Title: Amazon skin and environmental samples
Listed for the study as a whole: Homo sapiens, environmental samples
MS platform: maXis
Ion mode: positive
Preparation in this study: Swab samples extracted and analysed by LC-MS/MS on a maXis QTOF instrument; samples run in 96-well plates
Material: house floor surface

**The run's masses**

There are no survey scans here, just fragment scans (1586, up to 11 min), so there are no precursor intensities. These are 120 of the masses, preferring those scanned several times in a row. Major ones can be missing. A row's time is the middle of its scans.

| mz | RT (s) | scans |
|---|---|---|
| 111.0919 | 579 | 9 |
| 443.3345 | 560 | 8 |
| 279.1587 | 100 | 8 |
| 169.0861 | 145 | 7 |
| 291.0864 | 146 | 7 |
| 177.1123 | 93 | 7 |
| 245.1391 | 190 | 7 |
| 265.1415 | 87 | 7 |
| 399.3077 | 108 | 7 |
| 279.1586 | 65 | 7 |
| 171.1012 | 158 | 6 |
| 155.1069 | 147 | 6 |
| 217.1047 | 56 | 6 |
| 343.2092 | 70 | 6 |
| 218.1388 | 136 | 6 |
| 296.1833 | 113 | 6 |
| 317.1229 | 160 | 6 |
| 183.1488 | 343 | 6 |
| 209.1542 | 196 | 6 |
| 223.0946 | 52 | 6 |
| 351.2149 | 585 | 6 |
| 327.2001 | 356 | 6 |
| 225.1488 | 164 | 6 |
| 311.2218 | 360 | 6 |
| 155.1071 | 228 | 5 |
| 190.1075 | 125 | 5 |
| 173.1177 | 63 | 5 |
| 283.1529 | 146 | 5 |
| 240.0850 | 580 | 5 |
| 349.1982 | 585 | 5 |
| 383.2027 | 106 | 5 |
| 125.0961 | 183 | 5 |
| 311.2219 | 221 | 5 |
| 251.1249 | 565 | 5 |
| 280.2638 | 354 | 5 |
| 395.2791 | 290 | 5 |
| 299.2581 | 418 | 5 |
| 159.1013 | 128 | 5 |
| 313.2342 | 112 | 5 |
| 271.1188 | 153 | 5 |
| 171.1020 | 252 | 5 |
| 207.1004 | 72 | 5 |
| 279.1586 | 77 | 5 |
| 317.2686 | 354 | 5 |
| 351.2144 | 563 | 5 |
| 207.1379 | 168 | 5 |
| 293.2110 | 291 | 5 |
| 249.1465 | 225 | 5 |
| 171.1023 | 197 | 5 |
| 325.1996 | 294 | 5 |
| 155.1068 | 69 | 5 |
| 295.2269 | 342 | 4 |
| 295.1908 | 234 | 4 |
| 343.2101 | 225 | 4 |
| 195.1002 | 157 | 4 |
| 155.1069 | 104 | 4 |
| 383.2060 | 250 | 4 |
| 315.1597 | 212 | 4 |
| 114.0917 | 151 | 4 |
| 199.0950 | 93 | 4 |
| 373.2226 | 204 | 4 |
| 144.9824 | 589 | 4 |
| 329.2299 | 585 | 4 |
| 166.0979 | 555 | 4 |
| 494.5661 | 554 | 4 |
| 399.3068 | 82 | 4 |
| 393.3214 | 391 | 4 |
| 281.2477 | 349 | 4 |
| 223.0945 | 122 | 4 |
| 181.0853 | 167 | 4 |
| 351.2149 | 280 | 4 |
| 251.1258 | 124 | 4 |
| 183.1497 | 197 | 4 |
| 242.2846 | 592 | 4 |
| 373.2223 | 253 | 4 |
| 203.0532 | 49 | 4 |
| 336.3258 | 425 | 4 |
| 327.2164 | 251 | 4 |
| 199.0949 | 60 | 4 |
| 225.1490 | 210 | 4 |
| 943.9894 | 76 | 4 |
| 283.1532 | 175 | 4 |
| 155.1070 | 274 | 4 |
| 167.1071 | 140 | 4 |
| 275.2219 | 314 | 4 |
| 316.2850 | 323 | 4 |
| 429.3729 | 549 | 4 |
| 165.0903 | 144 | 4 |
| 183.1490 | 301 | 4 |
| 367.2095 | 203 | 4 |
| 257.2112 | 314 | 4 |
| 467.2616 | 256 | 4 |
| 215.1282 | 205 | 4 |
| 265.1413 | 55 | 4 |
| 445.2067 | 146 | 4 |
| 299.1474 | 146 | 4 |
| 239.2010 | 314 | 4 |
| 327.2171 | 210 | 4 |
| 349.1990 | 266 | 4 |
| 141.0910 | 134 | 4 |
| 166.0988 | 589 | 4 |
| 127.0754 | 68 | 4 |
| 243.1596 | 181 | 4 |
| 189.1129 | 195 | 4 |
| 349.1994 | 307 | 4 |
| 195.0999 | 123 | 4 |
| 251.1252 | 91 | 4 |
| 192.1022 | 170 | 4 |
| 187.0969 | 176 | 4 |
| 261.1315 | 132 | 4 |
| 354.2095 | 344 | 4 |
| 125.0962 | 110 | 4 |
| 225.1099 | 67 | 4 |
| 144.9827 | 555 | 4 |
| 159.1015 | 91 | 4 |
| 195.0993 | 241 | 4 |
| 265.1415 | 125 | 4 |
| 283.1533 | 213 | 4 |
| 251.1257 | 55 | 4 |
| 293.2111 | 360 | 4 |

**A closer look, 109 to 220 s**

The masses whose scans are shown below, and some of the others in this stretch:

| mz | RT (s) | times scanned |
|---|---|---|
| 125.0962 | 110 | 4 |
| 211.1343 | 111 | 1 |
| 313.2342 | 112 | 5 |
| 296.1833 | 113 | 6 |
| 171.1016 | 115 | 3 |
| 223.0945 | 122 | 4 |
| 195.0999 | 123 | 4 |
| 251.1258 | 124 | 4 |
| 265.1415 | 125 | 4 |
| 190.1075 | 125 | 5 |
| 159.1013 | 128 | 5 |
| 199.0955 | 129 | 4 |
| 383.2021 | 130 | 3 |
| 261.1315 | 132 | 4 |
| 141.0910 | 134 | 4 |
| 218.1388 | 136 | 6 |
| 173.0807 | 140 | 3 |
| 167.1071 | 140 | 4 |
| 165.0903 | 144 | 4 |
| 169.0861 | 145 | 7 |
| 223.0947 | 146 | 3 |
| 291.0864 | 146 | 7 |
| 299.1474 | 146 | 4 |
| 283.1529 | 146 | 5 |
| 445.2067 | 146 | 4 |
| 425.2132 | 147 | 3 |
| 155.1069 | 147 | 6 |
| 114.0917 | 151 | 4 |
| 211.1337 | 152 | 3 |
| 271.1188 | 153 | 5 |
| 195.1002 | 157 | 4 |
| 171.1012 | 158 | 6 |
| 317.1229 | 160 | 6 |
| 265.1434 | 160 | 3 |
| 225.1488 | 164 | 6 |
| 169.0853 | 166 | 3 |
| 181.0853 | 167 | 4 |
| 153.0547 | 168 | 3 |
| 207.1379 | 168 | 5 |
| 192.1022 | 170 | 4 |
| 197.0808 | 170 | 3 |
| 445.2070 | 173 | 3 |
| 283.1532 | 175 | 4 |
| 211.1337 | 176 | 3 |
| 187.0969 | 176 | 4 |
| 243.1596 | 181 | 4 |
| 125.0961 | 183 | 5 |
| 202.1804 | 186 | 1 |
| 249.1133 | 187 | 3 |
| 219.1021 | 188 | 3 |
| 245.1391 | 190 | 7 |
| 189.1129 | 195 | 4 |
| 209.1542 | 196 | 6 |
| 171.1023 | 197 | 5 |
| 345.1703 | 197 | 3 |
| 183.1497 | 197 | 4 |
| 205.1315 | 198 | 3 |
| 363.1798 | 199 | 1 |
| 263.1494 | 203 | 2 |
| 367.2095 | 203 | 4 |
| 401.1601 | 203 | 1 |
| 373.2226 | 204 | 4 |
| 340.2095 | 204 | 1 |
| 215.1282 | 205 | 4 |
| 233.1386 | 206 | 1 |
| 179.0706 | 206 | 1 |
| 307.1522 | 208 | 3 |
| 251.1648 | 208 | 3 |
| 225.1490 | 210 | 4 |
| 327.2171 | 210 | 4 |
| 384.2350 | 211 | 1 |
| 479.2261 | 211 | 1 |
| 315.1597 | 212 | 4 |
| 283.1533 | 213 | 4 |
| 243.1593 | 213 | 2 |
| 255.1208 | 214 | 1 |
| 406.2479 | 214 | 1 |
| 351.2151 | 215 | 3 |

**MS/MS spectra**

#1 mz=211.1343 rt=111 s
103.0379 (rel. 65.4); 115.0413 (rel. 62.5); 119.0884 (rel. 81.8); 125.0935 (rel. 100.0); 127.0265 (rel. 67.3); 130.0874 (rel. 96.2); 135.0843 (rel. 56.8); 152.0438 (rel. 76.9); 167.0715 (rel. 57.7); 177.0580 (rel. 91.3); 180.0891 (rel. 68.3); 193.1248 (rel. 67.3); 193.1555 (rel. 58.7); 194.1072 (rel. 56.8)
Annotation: Tentative composition C12H19O3+. A better scan would help confirm this. Much of the strong signal is not assigned to this ion.

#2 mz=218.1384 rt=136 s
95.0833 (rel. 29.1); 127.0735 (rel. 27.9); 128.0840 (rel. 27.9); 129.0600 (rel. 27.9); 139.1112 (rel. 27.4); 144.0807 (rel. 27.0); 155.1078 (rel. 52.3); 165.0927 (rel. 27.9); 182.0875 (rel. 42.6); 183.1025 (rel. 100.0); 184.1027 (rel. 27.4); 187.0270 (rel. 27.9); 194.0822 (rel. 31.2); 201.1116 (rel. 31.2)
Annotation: Neutral losses: NH3 to 201.1116. The ion is C10H20NO4+.

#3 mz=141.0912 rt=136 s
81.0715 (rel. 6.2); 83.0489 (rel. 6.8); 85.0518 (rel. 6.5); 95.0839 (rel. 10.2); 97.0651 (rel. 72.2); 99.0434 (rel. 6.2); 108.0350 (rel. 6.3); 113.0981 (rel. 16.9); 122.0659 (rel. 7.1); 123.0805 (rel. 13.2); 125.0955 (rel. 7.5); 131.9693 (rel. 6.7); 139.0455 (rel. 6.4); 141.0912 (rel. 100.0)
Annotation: Neutral losses: H2O to 123.0805. The ion is C8H13O2+. A better scan would help confirm this.
Structure candidates for C8H12O2 [M+H]+, most likely first:
  2-(1-methyl-2-oxocyclopentyl)acetaldehyde, CC1(CC=O)CCCC1=O (0.09)
  2,2,4,4-Tetramethylcyclobutanedione, CC1(C)C(=O)C(C)(C)C1=O (0.05)
  2,2-dimethyl-3-(2-oxoethyl)cyclopropane-1-carbaldehyde, CC1(C)C(C=O)C1CC=O (0.04)
  other (0.82)

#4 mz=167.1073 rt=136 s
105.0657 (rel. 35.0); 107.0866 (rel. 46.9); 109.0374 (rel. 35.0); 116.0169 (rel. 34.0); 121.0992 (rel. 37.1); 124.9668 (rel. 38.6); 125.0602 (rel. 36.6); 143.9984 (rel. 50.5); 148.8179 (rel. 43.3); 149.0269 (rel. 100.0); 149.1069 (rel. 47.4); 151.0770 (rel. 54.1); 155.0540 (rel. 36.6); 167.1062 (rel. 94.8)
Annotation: Neutral losses: C3H6 to 125.0602, C2H4O2 to 107.0866. Ion C10H15O2+, likely [M+H]+ of C10H14O2; structure open. Much of the strong signal is not assigned to this ion.

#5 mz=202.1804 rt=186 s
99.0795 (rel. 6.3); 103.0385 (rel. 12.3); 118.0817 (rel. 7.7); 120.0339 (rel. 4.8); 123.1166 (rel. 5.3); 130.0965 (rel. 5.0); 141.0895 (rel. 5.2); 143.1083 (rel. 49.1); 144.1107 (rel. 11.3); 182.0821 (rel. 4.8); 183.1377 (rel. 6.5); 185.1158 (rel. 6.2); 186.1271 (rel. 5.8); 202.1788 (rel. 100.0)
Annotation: The ion is C11H24NO2+.

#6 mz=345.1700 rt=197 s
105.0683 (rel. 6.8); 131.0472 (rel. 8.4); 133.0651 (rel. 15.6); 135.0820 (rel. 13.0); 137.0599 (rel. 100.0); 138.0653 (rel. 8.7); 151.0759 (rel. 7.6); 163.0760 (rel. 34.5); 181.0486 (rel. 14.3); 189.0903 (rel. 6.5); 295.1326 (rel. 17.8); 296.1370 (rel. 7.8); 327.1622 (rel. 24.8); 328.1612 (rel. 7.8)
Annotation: The ion is C20H25O5+. Likely class: Dibenzylbutane lignans.

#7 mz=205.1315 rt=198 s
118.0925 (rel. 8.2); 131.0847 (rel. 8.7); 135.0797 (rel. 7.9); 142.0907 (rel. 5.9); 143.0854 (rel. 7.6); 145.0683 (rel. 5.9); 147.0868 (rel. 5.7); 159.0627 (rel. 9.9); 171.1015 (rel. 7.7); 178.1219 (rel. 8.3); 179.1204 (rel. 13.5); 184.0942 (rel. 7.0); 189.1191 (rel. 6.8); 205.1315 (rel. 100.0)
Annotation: The ion is C10H18N2NaO+. Another ion of the same compound would help confirm this.

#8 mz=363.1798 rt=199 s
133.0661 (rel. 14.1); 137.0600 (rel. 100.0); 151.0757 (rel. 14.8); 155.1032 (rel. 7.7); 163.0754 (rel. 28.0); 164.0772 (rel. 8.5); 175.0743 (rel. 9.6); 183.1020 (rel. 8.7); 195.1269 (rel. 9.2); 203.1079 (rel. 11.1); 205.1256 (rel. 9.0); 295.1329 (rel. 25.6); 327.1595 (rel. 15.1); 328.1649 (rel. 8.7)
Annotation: Neutral losses: 2 H2O to 327.1595. [M+H]+ of C20H26O6; a weak lead is Secoisolariciresinol, COc1cc(CC(CO)C(CO)Cc2ccc(O)c(OC)c2)ccc1O or something close to it.
Structure candidates for C20H26O6 [M+H]+, most likely first:
  Secoisolariciresinol, COc1cc(CC(CO)C(CO)Cc2ccc(O)c(OC)c2)ccc1O (0.20)
  COc1cc(CC(CO)C(CO)Cc2ccc(O)c(CO)c2)ccc1O (0.05)
  Tetrahydrodehydrodiconiferyl alcohol, COc1cc(CC(CO)c2cc(CCCO)cc(OC)c2O)ccc1O (0.04)
  other (0.71)

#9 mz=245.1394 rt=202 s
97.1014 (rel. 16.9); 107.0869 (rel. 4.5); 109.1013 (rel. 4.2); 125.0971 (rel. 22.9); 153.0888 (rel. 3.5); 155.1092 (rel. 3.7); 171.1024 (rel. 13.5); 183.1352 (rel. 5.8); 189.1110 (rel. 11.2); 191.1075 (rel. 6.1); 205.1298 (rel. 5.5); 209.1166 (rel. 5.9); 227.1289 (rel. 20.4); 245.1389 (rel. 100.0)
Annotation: The ion is C12H21O5+.

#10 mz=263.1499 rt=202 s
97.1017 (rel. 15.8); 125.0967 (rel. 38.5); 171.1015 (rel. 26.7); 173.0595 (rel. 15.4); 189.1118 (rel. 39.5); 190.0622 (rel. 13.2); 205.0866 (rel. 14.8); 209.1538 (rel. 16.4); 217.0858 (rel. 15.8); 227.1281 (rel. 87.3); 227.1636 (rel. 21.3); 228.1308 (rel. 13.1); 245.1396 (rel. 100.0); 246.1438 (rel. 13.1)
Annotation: Ion C12H23O6+, likely [M+H]+ of C12H22O6; structure open. Likely class: Hydroxy acids and derivatives.

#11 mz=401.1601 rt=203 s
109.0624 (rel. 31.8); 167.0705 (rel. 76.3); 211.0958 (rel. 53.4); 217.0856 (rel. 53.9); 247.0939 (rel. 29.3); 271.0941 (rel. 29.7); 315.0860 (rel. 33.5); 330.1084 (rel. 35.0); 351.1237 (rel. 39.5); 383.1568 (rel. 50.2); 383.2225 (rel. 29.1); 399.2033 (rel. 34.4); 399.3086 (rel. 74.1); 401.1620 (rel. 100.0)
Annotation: The ion is C22H25O7+. Much of the strong signal is not assigned to this ion.

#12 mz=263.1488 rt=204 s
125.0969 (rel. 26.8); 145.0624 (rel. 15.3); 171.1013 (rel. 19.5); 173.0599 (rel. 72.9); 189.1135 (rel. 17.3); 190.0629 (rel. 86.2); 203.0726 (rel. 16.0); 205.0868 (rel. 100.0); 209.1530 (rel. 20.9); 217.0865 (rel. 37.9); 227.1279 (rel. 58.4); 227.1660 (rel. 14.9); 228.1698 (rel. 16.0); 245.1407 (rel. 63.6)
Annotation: Neutral losses: 2 H2O to 227.1279. Tentative composition C12H23O6+. A better scan would help confirm this. Much of the strong signal is not assigned to this ion.

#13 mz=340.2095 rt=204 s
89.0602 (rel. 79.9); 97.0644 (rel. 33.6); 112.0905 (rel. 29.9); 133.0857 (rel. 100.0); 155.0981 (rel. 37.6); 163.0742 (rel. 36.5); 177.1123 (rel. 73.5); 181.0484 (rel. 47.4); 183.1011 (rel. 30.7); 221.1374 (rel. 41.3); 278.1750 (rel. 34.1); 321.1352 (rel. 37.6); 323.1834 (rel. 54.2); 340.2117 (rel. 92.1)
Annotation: Neutral losses: NH3 to 323.1834. Small ions: 89.0602 C4H9O2+. Possible markers: 89.0602 (polyethylene glycol unit).

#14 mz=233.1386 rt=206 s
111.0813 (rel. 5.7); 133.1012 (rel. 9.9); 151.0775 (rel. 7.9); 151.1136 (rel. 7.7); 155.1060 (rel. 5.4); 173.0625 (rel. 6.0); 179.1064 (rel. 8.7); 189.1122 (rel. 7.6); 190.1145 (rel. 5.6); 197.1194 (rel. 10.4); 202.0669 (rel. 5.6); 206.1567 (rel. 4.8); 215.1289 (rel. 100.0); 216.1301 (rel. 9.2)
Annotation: Neutral losses: H2O to 215.1289. Tentative composition C11H21O5+.

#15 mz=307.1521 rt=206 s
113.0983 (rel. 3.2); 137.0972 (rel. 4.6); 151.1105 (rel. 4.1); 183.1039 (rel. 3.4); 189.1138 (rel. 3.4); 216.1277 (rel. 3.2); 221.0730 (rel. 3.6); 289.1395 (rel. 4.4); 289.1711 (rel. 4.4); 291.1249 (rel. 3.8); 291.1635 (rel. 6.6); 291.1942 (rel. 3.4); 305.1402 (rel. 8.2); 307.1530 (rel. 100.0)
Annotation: Tentative composition C15H24NaO5+.

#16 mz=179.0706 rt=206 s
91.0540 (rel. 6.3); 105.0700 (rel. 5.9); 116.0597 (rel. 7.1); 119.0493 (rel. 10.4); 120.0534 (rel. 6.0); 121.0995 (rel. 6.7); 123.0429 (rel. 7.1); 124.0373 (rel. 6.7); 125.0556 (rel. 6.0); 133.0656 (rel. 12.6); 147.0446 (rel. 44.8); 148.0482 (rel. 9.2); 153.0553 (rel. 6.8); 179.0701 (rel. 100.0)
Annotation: Neutral losses: CH4O to 147.0446, CH2O2 to 133.0656, C2H4O2 to 119.0493, C2H2O3 to 105.0700. Ion C10H11O3+, likely [M+H]+ of C10H10O3; structure open.

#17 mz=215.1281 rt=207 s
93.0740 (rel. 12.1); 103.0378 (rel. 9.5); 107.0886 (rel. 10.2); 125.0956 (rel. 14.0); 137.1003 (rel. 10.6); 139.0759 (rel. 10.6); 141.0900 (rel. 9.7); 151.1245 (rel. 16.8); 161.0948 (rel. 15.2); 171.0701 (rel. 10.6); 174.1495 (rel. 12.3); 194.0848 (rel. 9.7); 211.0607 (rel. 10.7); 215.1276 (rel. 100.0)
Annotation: Tentative composition C11H19O4+. A better scan would help confirm this.

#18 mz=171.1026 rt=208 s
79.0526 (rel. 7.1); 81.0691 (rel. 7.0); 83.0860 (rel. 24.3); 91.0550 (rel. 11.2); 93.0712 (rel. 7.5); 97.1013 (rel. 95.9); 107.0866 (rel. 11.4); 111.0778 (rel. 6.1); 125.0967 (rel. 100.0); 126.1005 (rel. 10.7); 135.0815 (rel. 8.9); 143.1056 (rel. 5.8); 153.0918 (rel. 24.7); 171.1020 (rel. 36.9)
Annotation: The ion is C9H15O3+.

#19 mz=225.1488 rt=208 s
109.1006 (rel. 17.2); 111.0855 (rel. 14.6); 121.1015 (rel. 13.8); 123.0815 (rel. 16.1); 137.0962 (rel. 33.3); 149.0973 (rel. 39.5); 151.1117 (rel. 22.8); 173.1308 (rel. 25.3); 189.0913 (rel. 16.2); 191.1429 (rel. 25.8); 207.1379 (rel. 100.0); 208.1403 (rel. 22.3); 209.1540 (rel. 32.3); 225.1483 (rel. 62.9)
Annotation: Neutral losses: H2O to 207.1379. Ion C13H21O3+, likely [M+H]+ of C13H20O3; structure open.

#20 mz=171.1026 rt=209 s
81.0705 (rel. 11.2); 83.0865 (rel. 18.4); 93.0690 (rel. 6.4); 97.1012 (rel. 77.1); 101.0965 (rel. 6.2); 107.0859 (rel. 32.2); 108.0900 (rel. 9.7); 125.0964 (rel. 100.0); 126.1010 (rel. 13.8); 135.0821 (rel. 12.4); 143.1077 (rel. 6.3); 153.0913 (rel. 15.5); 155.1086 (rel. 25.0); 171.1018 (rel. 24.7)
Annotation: The ion is C9H15O3+.

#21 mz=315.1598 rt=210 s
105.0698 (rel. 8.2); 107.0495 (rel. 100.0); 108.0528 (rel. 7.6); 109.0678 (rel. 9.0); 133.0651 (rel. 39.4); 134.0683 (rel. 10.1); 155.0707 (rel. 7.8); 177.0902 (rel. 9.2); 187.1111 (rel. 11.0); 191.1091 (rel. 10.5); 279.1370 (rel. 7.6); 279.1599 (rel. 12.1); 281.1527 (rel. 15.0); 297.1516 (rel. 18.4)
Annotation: The ion is C19H23O4+.
Structure candidates for C19H22O4 [M+H]+, most likely first:
  Platyphyllonol, O=C(CCc1ccc(O)cc1)CC(O)CCc1ccc(O)cc1 (0.15)
  7-(3,4-dihydroxyphenyl)-1-(4-hydroxyphenyl)heptan-3-one, O=C(CCCCc1ccc(O)c(O)c1)CCc1ccc(O)cc1 (0.03)
  1-(3,4-dihydroxyphenyl)-7-(4-hydroxyphenyl)heptan-3-one, O=C(CCCCc1ccc(O)cc1)CCc1ccc(O)c(O)c1 (0.03)
  other (0.79)

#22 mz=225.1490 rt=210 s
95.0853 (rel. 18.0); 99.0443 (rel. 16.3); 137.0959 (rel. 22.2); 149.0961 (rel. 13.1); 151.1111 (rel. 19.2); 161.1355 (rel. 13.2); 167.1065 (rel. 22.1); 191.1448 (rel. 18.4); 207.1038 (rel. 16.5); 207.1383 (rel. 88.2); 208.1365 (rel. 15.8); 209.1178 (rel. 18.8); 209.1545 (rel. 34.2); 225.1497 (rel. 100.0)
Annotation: The ion is C13H21O3+.

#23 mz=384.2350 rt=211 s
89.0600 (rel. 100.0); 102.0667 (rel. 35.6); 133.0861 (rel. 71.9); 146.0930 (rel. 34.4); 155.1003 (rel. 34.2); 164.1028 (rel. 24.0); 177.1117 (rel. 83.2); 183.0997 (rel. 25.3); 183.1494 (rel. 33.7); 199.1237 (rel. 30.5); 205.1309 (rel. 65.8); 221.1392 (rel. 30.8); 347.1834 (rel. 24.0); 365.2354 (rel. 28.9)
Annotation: Tentative composition C18H35NNaO6+. Another ion of the same compound would help confirm this.

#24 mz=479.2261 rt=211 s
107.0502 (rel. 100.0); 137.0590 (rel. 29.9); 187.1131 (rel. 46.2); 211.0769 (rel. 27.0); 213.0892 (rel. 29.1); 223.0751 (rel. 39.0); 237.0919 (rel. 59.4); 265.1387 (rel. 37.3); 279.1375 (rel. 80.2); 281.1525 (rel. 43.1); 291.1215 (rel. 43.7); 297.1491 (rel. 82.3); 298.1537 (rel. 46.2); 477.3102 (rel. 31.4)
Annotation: Tentative composition C25H35O9+. A better scan would help confirm this.

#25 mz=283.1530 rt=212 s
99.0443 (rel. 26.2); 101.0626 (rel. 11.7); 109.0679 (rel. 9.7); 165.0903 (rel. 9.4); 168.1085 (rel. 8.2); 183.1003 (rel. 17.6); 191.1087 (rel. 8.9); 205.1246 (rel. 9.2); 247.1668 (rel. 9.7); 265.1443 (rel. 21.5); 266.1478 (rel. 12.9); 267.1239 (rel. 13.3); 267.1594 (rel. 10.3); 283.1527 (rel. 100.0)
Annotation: The ion is C15H23O5+. A better scan would help confirm this.

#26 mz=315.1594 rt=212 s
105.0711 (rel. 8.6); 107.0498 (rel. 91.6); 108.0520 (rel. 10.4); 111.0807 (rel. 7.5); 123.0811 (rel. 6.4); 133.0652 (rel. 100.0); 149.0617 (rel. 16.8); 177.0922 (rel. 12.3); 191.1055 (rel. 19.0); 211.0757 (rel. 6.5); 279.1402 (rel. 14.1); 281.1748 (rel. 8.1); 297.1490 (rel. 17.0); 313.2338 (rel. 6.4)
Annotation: Neutral losses: H2O to 297.1490. [M+H]+ of C19H22O4; a weak lead is Platyphyllonol, O=C(CCc1ccc(O)cc1)CC(O)CCc1ccc(O)cc1 or something close to it. Likely class: Diarylheptanoids.
Structure candidates for C19H22O4 [M+H]+, most likely first:
  Platyphyllonol, O=C(CCc1ccc(O)cc1)CC(O)CCc1ccc(O)cc1 (0.34)
  other (0.66)

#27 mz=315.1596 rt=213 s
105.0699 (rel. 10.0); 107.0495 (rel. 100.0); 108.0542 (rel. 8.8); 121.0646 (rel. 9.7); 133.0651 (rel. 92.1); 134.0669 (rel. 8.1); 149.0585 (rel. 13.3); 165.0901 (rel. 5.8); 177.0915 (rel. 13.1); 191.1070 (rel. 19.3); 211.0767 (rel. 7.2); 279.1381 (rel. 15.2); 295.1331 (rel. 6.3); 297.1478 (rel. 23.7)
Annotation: The ion is C19H23O4+. Likely class: Diarylheptanoids.

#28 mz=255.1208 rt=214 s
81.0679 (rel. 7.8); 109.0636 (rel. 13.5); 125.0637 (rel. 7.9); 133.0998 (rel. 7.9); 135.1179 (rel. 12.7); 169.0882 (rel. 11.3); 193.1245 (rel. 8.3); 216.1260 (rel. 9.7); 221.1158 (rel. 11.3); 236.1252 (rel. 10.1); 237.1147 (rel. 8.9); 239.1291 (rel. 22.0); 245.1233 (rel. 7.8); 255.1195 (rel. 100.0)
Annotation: Neutral losses: C6H10O4 to 109.0636. Tentative composition C11H20NaO5+. Another ion of the same compound would help confirm this.

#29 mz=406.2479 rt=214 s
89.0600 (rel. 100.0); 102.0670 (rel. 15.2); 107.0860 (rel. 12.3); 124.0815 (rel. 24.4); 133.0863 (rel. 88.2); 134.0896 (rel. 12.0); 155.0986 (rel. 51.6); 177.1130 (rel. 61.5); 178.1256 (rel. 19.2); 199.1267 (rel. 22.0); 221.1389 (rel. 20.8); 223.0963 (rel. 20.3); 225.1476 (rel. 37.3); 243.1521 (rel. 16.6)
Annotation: Small ions: 133.0863 C6H13O3+, 107.0860 C8H11+, 89.0600 C4H9O2+. Possible markers: 133.0863 (polyethylene glycol unit), 89.0600 (polyethylene glycol unit).

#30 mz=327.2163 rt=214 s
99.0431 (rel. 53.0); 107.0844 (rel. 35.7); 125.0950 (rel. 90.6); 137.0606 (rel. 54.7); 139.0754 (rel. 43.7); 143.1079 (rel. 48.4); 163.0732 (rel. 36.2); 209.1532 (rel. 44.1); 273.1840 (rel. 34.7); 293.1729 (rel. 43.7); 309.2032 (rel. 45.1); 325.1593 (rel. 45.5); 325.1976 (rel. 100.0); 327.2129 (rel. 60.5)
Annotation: Neutral losses: 3 H2O to 273.1840. Small ions: 137.0606 C8H9O2+.

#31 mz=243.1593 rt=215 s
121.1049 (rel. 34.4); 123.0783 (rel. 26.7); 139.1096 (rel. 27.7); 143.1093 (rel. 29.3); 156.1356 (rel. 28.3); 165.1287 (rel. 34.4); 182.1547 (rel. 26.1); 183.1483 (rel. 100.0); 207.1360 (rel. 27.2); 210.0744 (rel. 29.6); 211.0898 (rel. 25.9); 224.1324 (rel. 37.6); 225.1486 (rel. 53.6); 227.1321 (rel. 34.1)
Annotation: Neutral losses: H2O to 225.1486. Tentative composition C13H23O4+. Much of the strong signal is not assigned to this ion.

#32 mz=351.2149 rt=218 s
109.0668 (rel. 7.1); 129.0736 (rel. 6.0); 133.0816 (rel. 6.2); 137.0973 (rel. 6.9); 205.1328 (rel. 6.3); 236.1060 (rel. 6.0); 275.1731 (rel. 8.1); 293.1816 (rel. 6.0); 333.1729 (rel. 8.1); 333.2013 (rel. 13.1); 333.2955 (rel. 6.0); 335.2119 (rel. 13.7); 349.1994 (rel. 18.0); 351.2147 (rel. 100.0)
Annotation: Tentative composition C20H31O5+. A better scan would help confirm this.

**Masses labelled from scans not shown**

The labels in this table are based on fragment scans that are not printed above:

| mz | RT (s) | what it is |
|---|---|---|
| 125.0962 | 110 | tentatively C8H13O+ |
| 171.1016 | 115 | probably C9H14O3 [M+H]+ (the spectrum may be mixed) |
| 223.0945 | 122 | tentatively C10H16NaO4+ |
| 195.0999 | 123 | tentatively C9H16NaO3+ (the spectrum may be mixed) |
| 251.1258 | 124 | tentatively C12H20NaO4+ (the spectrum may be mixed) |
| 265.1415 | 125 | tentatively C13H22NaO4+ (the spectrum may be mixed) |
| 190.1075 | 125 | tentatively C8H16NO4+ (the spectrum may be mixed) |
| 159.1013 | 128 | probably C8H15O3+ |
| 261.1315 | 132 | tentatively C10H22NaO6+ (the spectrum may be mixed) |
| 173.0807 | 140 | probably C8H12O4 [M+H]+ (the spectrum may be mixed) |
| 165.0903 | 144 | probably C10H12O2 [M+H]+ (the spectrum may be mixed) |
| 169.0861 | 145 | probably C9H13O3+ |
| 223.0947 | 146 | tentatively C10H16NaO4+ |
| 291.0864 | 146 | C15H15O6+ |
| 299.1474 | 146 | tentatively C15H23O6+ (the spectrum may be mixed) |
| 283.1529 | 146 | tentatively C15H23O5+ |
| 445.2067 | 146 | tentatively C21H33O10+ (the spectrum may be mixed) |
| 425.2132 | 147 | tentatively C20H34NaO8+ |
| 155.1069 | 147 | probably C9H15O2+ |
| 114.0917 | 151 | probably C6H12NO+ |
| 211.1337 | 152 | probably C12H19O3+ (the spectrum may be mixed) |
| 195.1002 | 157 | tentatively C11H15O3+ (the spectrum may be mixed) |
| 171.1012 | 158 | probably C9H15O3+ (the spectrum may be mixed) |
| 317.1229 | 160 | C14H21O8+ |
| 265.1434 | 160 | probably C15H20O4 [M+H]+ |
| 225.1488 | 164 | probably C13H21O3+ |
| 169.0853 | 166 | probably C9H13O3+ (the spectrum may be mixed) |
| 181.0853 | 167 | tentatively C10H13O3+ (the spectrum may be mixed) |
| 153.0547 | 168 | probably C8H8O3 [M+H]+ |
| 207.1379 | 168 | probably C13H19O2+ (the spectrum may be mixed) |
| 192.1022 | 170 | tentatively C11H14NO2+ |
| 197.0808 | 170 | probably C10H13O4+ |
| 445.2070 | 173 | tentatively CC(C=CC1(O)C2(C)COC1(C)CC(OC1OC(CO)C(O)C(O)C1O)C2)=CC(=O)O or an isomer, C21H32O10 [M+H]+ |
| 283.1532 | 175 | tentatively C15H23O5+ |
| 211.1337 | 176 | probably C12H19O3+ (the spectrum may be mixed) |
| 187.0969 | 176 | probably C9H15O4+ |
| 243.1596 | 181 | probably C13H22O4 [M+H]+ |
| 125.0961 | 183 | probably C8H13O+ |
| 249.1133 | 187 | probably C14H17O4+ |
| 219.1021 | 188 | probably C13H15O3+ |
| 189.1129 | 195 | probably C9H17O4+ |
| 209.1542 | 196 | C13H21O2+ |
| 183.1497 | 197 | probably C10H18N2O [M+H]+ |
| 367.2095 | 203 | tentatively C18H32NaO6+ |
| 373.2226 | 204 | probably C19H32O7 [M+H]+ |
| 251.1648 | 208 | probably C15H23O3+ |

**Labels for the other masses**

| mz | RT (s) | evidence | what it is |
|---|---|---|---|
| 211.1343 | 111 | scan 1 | tentatively C12H19O3+ (the spectrum may be mixed) |
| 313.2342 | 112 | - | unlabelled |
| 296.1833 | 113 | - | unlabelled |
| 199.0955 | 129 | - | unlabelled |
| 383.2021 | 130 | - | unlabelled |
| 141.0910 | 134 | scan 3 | probably C8H13O2+ |
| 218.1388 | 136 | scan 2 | probably C10H20NO4+ |
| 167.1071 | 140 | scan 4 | probably C10H14O2 [M+H]+ (the spectrum may be mixed) |
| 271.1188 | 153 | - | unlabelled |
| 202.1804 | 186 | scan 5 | probably C11H24NO2+ |
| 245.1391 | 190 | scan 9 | C12H21O5+ |
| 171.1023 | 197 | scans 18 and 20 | C9H15O3+ |
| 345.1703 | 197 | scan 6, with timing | probably [M+H-H2O]+ of the molecule that gives 363.1798 (tentatively Secoisolariciresinol or an isomer) |
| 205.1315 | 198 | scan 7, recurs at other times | probably C10H18N2NaO+ (perhaps background, or a peak's tail) |
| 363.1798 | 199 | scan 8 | tentatively Secoisolariciresinol or an isomer, C20H26O6 [M+H]+ |
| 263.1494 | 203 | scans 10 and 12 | probably C12H22O6 [M+H]+ |
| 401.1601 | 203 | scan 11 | probably C22H25O7+ (the spectrum may be mixed) |
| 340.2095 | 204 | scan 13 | unlabelled |
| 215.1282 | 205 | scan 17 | tentatively C11H19O4+ |
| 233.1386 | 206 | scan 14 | tentatively C11H21O5+ |
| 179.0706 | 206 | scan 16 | probably C10H10O3 [M+H]+ |
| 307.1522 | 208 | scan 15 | tentatively C15H24NaO5+ |
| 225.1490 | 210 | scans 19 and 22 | probably C13H20O3 [M+H]+ |
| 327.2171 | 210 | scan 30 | unlabelled |
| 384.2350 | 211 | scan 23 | tentatively C18H35NNaO6+ |
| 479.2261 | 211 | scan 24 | tentatively C25H35O9+ |
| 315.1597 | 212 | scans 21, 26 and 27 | tentatively Platyphyllonol or an isomer, C19H22O4 [M+H]+ |
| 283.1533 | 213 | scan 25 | probably C15H23O5+ |
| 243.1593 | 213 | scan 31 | tentatively C13H23O4+ (the spectrum may be mixed) |
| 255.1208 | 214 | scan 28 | tentatively C11H20NaO5+ |
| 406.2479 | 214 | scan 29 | unlabelled |
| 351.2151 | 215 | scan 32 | tentatively C20H31O5+ |

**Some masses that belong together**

- At 199 s, 2 masses probably come from one molecule, tentatively Secoisolariciresinol or an isomer (C20H26O6): 363.1798 [M+H]+ and 345.1703 [M+H-H2O]+.